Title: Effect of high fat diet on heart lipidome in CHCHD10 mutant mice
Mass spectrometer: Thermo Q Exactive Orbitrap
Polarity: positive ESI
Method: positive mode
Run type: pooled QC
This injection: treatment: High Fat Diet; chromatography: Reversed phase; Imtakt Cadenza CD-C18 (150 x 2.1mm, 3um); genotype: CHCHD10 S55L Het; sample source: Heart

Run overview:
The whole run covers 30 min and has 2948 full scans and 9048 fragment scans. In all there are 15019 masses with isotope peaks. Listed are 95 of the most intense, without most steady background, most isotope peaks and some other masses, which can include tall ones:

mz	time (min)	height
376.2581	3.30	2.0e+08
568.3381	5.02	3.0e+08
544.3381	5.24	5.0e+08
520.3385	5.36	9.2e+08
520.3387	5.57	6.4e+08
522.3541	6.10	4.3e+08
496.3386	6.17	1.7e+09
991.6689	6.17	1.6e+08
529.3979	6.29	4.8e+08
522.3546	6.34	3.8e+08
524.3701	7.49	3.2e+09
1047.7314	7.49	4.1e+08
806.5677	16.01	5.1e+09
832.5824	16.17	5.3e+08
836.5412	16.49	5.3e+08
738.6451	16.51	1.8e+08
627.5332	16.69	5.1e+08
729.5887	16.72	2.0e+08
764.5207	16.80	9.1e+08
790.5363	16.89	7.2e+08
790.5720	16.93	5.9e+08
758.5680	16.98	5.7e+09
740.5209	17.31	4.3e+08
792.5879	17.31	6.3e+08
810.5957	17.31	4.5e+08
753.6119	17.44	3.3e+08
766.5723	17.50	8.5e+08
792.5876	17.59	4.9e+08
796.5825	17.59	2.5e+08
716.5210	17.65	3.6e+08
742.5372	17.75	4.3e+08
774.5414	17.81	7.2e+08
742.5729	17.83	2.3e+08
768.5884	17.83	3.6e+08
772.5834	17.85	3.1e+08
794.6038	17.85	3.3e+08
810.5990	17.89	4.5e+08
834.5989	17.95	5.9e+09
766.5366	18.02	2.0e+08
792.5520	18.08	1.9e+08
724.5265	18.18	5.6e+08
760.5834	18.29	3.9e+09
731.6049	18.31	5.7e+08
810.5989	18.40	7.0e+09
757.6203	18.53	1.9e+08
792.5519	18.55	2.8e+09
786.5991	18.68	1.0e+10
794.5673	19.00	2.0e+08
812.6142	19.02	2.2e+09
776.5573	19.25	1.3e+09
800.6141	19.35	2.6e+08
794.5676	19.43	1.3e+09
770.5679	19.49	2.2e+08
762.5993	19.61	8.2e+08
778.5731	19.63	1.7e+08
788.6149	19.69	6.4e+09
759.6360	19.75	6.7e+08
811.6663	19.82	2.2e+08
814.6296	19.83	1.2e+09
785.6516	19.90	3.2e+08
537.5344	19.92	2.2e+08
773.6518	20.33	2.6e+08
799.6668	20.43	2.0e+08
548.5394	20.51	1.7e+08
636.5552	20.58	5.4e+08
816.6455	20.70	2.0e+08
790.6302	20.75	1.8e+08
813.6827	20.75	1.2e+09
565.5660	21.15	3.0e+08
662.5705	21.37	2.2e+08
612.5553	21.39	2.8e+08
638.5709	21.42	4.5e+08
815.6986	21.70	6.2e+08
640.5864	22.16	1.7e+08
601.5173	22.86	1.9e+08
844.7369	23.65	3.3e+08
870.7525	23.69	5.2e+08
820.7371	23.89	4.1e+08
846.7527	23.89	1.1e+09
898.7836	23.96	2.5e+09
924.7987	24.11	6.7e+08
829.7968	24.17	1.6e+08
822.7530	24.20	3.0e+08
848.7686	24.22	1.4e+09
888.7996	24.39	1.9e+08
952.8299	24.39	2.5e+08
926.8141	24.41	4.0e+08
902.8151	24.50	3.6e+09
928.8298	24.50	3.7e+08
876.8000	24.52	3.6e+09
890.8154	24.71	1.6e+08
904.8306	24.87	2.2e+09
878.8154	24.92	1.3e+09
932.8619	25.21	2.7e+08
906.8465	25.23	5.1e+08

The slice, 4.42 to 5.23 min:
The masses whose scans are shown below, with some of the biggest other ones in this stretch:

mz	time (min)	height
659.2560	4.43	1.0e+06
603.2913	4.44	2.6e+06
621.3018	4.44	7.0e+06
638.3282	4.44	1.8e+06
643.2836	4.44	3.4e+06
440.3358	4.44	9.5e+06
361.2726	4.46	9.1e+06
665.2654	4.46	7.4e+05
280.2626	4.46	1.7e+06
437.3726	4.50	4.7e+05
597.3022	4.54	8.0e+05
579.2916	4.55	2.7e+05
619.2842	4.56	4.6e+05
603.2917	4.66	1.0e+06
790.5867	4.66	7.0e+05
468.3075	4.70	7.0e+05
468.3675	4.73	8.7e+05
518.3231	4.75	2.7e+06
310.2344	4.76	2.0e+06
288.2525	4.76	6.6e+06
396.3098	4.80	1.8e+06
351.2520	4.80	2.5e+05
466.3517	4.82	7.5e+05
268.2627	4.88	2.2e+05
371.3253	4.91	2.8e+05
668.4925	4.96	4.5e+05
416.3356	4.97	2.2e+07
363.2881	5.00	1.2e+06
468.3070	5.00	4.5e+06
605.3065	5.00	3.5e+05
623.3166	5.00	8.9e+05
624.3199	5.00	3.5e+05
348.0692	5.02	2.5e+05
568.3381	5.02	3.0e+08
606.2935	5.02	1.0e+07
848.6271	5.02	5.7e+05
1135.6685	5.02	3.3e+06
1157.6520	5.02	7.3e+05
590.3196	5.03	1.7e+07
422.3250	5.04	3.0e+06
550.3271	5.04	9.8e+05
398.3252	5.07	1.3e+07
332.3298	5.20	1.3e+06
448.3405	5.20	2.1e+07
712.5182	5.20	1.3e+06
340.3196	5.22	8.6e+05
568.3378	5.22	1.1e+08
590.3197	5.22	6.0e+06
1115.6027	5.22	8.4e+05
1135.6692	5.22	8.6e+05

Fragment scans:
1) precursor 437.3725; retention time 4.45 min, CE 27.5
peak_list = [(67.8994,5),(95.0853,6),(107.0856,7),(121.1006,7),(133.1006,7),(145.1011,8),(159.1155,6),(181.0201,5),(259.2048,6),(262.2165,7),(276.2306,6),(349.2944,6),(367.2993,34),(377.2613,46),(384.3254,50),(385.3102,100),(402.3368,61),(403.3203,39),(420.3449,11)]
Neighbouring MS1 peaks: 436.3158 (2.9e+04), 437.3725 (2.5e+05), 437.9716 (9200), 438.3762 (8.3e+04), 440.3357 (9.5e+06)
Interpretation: Best ion formula, uncertain: C26H49N2O3+. This ion alone may not settle the call. Some main peaks are unassigned, so the spectrum may be mixed.

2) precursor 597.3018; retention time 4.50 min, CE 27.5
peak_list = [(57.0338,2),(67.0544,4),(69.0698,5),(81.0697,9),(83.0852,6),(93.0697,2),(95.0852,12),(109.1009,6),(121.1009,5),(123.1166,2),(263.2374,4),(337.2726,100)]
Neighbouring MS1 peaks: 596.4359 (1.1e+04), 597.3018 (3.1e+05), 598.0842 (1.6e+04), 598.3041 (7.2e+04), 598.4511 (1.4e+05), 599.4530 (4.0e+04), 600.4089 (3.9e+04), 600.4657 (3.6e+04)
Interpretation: Likely the lipid LPI 18:2 (C27H49O12P, [M+H]+). Estimated probability 0.72.
Annotated peaks:
67.0544 C5H7+
69.0698 C5H9+
81.0697 C6H9+
83.0852 C6H11+
95.0852 C7H11+
109.1009 C8H13+
121.1009 C9H13+
263.2374 C18H31O+
337.2726 C21H37O3+

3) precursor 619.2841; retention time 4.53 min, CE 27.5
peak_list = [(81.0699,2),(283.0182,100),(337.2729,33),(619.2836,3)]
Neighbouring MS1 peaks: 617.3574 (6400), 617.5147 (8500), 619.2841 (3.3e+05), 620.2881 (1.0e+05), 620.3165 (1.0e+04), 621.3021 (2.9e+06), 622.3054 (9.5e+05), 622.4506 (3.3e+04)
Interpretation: Appears at about the same time as scan 2, and together they fit one molecule, C27H49O12P, as [M+H]+ there and [M+Na]+ here. Likely the lipid LPI 18:2 (C27H49O12P, [M+Na]+). A better scan would help confirm this. Estimated probability 0.86.
Annotated peaks:
283.0182 C6H13NaO9P+
337.2729 C21H37O3+
619.2836 C27H49NaO12P+ precursor

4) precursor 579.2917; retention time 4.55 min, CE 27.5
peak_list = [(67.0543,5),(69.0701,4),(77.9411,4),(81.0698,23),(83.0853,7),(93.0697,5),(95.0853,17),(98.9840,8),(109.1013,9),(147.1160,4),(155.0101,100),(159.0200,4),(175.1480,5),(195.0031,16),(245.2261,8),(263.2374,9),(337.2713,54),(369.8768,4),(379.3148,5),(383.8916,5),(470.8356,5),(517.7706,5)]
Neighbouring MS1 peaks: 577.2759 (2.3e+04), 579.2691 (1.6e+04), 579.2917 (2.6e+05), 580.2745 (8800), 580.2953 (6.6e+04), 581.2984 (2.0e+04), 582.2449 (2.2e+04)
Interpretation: Best ion formula, uncertain: C27H48O11P+. Estimated probability 0.81. Likely class: Glycerophospholipids.
Annotated peaks:
67.0543 C5H7+
81.0698 C6H9+
83.0853 C6H11+
93.0697 C7H9+
95.0853 C7H11+
98.9840 H4O4P+
109.1013 C8H13+
147.1160 C11H15+
155.0101 C3H8O5P+
159.0200 C6H8O3P+
175.1480 C13H19+
245.2261 C18H29+
263.2374 C18H31O+

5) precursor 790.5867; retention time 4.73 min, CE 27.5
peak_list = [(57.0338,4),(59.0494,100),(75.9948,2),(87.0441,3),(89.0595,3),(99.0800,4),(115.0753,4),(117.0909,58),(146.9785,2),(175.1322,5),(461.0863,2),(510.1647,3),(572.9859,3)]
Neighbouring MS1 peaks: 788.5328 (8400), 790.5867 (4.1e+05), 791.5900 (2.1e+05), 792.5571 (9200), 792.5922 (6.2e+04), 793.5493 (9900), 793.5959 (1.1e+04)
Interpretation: Likely CC(O)COC(C)COC(C)COC(C)COC(C)COC(C)COC(C)COC(C)COC(C)COC(C)COC(C)COC(C)COC(C)CO (C39H80O14, [M+NH4]+). Estimated probability 0.76. Likely class: Organooxygen compounds.
Annotated peaks:
57.0338 C3H5O+
59.0494 C3H7O+
115.0753 C6H11O2+
117.0909 C6H13O2+
175.1322 C9H19O3+
Candidates for C39H80O14 [M+NH4]+, with the chance of each:
0.76 CC(O)COC(C)COC(C)COC(C)COC(C)COC(C)COC(C)COC(C)COC(C)COC(C)COC(C)COC(C)COC(C)CO
0.24 something else

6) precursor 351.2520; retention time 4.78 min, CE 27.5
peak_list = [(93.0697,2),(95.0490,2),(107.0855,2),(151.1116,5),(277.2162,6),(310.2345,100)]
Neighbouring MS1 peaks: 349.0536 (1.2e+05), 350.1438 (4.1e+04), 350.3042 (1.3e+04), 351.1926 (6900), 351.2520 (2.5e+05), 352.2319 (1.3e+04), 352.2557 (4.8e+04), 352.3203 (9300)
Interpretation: Best ion formula, uncertain: C21H35O4+. This spectrum alone may not be enough to confirm it. Some main peaks are unassigned, so the spectrum may be mixed.

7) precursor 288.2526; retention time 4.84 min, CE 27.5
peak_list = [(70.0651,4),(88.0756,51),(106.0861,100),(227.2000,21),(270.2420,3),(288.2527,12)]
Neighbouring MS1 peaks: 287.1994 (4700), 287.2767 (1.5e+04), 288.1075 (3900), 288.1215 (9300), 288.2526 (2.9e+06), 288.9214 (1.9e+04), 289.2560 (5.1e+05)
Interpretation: Neutral formula C16H33NO3 ([M+H]+); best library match Lauryl diethanolamide, SMILES C(CCCCCCCC)CCC(=O)N(CCO)CCO. Chain isomers are possible. (Lipids and lipid-like molecules > Fatty Acyls).
Annotated peaks:
70.0651 C4H8N+
88.0756 C4H10NO+
106.0861 C4H12NO2+
227.2000 C14H27O2+
270.2420 C16H32NO2+
288.2527 C16H34NO3+ precursor

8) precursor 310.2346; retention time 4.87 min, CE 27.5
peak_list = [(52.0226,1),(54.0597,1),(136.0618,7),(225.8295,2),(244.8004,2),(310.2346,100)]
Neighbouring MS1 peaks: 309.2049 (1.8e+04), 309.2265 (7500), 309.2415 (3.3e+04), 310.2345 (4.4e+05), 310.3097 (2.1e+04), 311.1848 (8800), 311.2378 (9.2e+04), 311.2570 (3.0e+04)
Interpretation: Elutes with scan 7, and the two masses fit one molecule, C16H33NO3, as [M+H]+ there and [M+Na]+ here. So this ion is probably C16H33NNaO3+.

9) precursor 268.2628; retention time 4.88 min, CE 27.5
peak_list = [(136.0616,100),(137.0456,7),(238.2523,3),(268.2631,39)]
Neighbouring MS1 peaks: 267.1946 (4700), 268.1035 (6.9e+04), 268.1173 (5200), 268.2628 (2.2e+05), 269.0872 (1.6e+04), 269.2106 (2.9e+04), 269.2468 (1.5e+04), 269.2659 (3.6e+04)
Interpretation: Best ion formula, uncertain: C17H34NO+. This spectrum alone may not be enough to confirm it. Some main peaks are unassigned, so the spectrum may be mixed.

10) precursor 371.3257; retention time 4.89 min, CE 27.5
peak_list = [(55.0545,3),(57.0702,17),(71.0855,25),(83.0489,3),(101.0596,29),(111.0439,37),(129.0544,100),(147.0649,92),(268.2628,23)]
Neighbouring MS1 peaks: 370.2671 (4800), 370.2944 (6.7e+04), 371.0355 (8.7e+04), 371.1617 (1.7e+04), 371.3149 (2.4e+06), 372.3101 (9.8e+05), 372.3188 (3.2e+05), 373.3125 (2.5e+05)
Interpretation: Best ion formula, uncertain: C21H43N2O3+. This spectrum alone may not be enough to confirm it. Estimated probability 0.57. The spectrum may be mixed.
Annotated peaks:
57.0702 C4H9+
71.0855 C5H11+
101.0596 C5H9O2+
111.0439 C6H7O2+
129.0544 C6H9O3+
268.2628 C17H34NO+

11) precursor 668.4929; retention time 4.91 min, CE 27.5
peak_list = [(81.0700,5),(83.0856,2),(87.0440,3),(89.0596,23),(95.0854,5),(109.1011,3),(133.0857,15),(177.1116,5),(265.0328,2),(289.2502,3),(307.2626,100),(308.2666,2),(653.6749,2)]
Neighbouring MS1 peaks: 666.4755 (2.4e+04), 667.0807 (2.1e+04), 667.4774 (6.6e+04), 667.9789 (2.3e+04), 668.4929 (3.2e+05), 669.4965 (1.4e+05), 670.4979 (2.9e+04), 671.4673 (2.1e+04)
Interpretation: Likely formula C34H66O11 ([M+NH4]+, ion C34H70NO11+). Estimated probability 0.73.
Annotated peaks:
81.0700 C6H9+
89.0596 C4H9O2+
95.0854 C7H11+
133.0857 C6H13O3+
177.1116 C8H17O4+
307.2626 C20H35O2+
Candidates for C34H66O11 [M+NH4]+, with the chance of each:
0.12 CCCCCCC(O)CC=CCCCCCCCC(=O)OCCOCCOCCOCCOCCOCCOCCOCCO (in silico)
0.88 something else

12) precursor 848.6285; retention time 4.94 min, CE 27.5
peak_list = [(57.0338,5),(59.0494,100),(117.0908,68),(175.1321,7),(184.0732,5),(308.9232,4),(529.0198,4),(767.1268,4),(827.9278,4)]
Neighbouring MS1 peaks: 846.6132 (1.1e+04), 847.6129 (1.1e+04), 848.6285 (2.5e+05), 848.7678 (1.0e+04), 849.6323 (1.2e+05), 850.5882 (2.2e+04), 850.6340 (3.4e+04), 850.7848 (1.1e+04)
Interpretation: Likely CC(O)COC(C)COC(C)COC(C)COC(C)COC(C)COC(C)COC(C)COC(C)COC(C)COC(C)COC(C)COC(C)COC(C)CO (C42H86O15, [M+NH4]+). Estimated probability 0.79. Likely class: Organooxygen compounds.
Annotated peaks:
57.0338 C3H5O+
59.0494 C3H7O+
117.0908 C6H13O2+
175.1321 C9H19O3+
Candidates for C42H86O15 [M+NH4]+, with the chance of each:
0.79 CC(O)COC(C)COC(C)COC(C)COC(C)COC(C)COC(C)COC(C)COC(C)COC(C)COC(C)COC(C)COC(C)COC(C)CO
0.21 something else

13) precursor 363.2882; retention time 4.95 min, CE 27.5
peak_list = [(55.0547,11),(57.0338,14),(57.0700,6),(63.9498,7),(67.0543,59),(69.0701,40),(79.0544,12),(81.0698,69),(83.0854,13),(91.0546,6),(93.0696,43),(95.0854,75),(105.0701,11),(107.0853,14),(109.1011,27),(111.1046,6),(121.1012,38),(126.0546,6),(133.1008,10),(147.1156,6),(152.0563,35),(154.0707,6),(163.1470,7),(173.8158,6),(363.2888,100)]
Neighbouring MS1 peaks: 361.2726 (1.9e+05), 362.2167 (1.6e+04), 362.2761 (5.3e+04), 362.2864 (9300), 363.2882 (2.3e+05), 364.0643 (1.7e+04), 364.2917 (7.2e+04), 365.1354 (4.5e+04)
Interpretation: Likely formula C23H40O4 ([M+H-H2O]+, ion C23H39O3+). Estimated probability 0.74.
Annotated peaks:
55.0547 C4H7+
57.0338 C3H5O+
57.0700 C4H9+
67.0543 C5H7+
69.0701 C5H9+
79.0544 C6H7+
81.0698 C6H9+
83.0854 C6H11+
91.0546 C7H7+
93.0696 C7H9+
95.0854 C7H11+
105.0701 C8H9+
107.0853 C8H11+
109.1011 C8H13+
121.1012 C9H13+
133.1008 C10H13+
147.1156 C11H15+
163.1470 C12H19+
363.2888 C23H39O3+ precursor

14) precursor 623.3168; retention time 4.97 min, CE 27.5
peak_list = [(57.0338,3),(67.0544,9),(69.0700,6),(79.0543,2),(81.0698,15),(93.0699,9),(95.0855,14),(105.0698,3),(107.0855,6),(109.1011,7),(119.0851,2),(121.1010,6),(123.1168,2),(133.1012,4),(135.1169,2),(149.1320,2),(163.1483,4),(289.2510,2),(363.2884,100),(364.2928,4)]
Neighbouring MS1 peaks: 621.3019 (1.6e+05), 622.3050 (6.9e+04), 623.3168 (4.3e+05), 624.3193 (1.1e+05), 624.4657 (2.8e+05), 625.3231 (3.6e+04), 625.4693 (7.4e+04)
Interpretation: Likely the lipid LPI 20:3 (C29H51O12P, [M+H]+). Estimated probability 0.71.
Annotated peaks:
67.0544 C5H7+
69.0700 C5H9+
81.0698 C6H9+
93.0699 C7H9+
95.0855 C7H11+
107.0855 C8H11+
109.1011 C8H13+
121.1010 C9H13+
163.1483 C12H19+
363.2884 C23H39O3+

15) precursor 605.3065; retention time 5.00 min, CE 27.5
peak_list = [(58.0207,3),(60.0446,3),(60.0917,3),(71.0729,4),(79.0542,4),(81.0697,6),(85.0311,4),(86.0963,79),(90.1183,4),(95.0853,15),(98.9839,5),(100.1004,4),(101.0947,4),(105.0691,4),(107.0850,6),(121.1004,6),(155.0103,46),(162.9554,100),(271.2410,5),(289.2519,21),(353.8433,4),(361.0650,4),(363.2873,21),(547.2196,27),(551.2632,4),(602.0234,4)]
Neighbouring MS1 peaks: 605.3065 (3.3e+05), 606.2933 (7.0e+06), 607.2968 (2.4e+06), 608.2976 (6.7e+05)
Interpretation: Low-mass fragments fit 121.1004 C9H13+, 107.0850 C8H11+, 95.0853 C7H11+, 86.0963 C5H12N+, 81.0697 C6H9+.

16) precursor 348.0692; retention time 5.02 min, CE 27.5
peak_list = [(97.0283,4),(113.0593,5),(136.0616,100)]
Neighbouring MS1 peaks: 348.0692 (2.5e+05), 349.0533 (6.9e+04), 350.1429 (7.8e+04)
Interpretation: [M+H]+ of C10H14N5O7P; probably adenosine 5'-monophosphate, Nc1ncnc2c1ncn2C1OC(COP(=O)(O)O)C(O)C1O or a near isomer. Estimated probability 0.85. Likely class: Purine nucleotides.
Annotated peaks:
113.0593 C6H9O2+
136.0616 C5H6N5+
Candidates for C10H14N5O7P [M+H]+, with the chance of each:
0.40 adenosine 5'-monophosphate, Nc1ncnc2c1ncn2C1OC(COP(=O)(O)O)C(O)C1O
0.03 3'-AMP, Nc1ncnc2c1ncn2C1OC(CO)C(OP(=O)(O)O)C1O
0.57 something else

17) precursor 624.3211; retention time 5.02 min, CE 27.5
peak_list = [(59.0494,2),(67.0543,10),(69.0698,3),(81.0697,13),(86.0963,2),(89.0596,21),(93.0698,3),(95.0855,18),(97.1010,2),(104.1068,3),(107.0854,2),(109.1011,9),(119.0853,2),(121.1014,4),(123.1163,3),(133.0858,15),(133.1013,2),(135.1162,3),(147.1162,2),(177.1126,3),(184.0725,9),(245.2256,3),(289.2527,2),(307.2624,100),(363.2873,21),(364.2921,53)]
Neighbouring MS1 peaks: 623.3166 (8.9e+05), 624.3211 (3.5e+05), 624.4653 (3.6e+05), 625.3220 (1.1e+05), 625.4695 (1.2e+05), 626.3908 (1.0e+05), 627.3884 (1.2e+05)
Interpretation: A weak lead: LPI 20:3, C29H51O12P, [M+H]+. The selected precursor is its M+1 isotope peak. Estimated probability 0.67. The spectrum may be mixed.

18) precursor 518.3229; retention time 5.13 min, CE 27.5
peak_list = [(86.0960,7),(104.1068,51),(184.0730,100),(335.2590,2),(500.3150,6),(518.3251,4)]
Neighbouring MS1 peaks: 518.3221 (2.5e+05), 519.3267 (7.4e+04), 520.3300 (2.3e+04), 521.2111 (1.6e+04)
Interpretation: Level 3: LPC 18:3 | C26H48NO7P | [M+H]+.
Annotated peaks:
86.0960 C5H12N+
104.1068 C5H14NO+
518.3251 C26H49NO7P+ precursor

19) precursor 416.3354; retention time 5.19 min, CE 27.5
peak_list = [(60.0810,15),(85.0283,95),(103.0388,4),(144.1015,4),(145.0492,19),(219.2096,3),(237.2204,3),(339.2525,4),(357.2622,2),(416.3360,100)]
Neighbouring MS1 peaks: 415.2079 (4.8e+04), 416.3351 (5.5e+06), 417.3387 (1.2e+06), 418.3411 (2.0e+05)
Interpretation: CAR 16:0;O, C23H45NO5, [M+H]+; acylcarnitine by its class-specific fragments. Only the carbons, unsaturation and extra oxygens of the chain are known.
Annotated peaks:
60.0810 C3H10N+
85.0283 C4H5O2+
103.0388 C4H7O3+
145.0492 C6H9O4+
339.2525 C20H35O4+
416.3360 C23H46NO5+ precursor

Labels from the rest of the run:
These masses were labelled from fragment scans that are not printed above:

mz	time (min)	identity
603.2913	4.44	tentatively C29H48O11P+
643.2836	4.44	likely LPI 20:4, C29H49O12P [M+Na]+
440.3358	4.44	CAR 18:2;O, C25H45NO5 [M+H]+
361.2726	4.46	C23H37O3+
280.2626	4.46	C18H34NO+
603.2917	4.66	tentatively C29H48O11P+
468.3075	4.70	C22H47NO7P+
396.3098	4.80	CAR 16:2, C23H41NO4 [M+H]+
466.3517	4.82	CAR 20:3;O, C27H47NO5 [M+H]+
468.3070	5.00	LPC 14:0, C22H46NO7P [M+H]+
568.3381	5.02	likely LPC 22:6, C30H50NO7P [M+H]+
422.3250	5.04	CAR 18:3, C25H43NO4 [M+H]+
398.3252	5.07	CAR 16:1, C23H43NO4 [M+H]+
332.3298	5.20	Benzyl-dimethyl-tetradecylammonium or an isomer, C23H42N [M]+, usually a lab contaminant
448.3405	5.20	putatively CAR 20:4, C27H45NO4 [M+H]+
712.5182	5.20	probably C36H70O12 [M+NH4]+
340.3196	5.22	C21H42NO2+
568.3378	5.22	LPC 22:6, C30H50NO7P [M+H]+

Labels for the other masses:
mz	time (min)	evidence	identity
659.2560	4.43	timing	probably [M+K]+ of the molecule that gives 643.2836 (likely LPI 20:4)
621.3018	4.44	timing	probably [M+H]+ of the molecule that gives 643.2836 (likely LPI 20:4)
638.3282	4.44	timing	probably [M+NH4]+ of the molecule that gives 643.2836 (likely LPI 20:4)
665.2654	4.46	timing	probably [M+2Na-H]+ of the molecule that gives 643.2836 (likely LPI 20:4)
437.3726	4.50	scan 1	tentatively C26H49N2O3+ (the spectrum may be mixed)
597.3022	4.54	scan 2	likely LPI 18:2, C27H49O12P [M+H]+
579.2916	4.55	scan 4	tentatively C27H48O11P+
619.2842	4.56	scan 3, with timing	probably [M+Na]+ of the molecule that gives 597.3022 (likely LPI 18:2)
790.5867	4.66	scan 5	likely CC(O)COC(C)COC(C)COC(C)COC(C)COC(C)COC(C)COC(C)COC(C)COC(C)COC(C)COC(C)COC(C)CO, C39H80O14 [M+NH4]+, usually a lab contaminant
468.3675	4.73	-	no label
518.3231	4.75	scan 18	LPC 18:3, C26H48NO7P [M+H]+
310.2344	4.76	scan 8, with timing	probably [M+Na]+ of the molecule that gives 288.2525 (putatively Lauryl diethanolamide or an isomer), usually a lab contaminant
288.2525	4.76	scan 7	putatively Lauryl diethanolamide or an isomer, C16H33NO3 [M+H]+, usually a lab contaminant
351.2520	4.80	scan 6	tentatively C21H35O4+ (the spectrum may be mixed)
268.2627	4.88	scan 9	tentatively C17H34NO+ (the spectrum may be mixed)
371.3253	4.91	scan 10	tentatively C21H43N2O3+ (the spectrum may be mixed)
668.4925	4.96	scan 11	probably C34H66O11 [M+NH4]+
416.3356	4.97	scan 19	CAR 16:0;O, C23H45NO5 [M+H]+
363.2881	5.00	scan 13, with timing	C23H39O3+, probably an in-source fragment of the molecule that gives 623.3166 (likely LPI 20:3)
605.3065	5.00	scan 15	no label
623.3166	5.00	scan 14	likely LPI 20:3, C29H51O12P [M+H]+
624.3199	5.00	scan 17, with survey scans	probably an isotope peak of 623.3166
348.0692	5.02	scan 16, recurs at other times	likely adenosine 5'-monophosphate or an isomer, C10H14N5O7P [M+H]+ (perhaps background, or a peak's tail)
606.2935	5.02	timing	probably [M+K]+ of the molecule that gives 568.3381 (likely LPC 22:6)
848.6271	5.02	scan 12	likely CC(O)COC(C)COC(C)COC(C)COC(C)COC(C)COC(C)COC(C)COC(C)COC(C)COC(C)COC(C)COC(C)COC(C)CO, C42H86O15 [M+NH4]+, usually a lab contaminant
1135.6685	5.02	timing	probably [2M+H]+ of the molecule that gives 568.3381 (likely LPC 22:6)
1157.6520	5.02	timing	probably [2M+Na]+ of the molecule that gives 568.3381 (likely LPC 22:6)
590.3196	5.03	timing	probably [M+Na]+ of the molecule that gives 568.3381 (likely LPC 22:6)
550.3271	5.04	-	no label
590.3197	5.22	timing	probably [M+Na]+ of the molecule that gives 568.3378 (LPC 22:6)
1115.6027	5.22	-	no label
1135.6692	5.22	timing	probably [2M+H]+ of the molecule that gives 568.3378 (LPC 22:6)

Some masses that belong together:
- At 4.44 min, 5 masses probably come from one molecule, likely LPI 20:4 (C29H49O12P): 643.2836 [M+Na]+, 621.3018 [M+H]+, 638.3282 [M+NH4]+, 659.2560 [M+K]+ and 665.2654 [M+2Na-H]+.
- At 4.54 min, 2 masses probably come from one molecule, likely LPI 18:2 (C27H49O12P): 597.3022 [M+H]+ and 619.2842 [M+Na]+.
- At 4.76 min, 2 masses probably come from one molecule, putatively Lauryl diethanolamide or an isomer (C16H33NO3), usually a lab contaminant: 288.2525 [M+H]+ and 310.2344 [M+Na]+.
- At 5.00 min, 2 masses probably come from one molecule, likely LPI 20:3 (C29H51O12P): 623.3166 [M+H]+ and 363.2881 fragment.
- At 5.02 min, 5 masses probably come from one molecule, likely LPC 22:6 (C30H50NO7P): 568.3381 [M+H]+, 590.3196 [M+Na]+, 606.2935 [M+K]+, 1135.6685 [2M+H]+ and 1157.6520 [2M+Na]+.
- At 5.22 min, 3 masses probably come from one molecule, LPC 22:6 (C30H50NO7P): 568.3378 [M+H]+, 590.3197 [M+Na]+ and 1135.6692 [2M+H]+.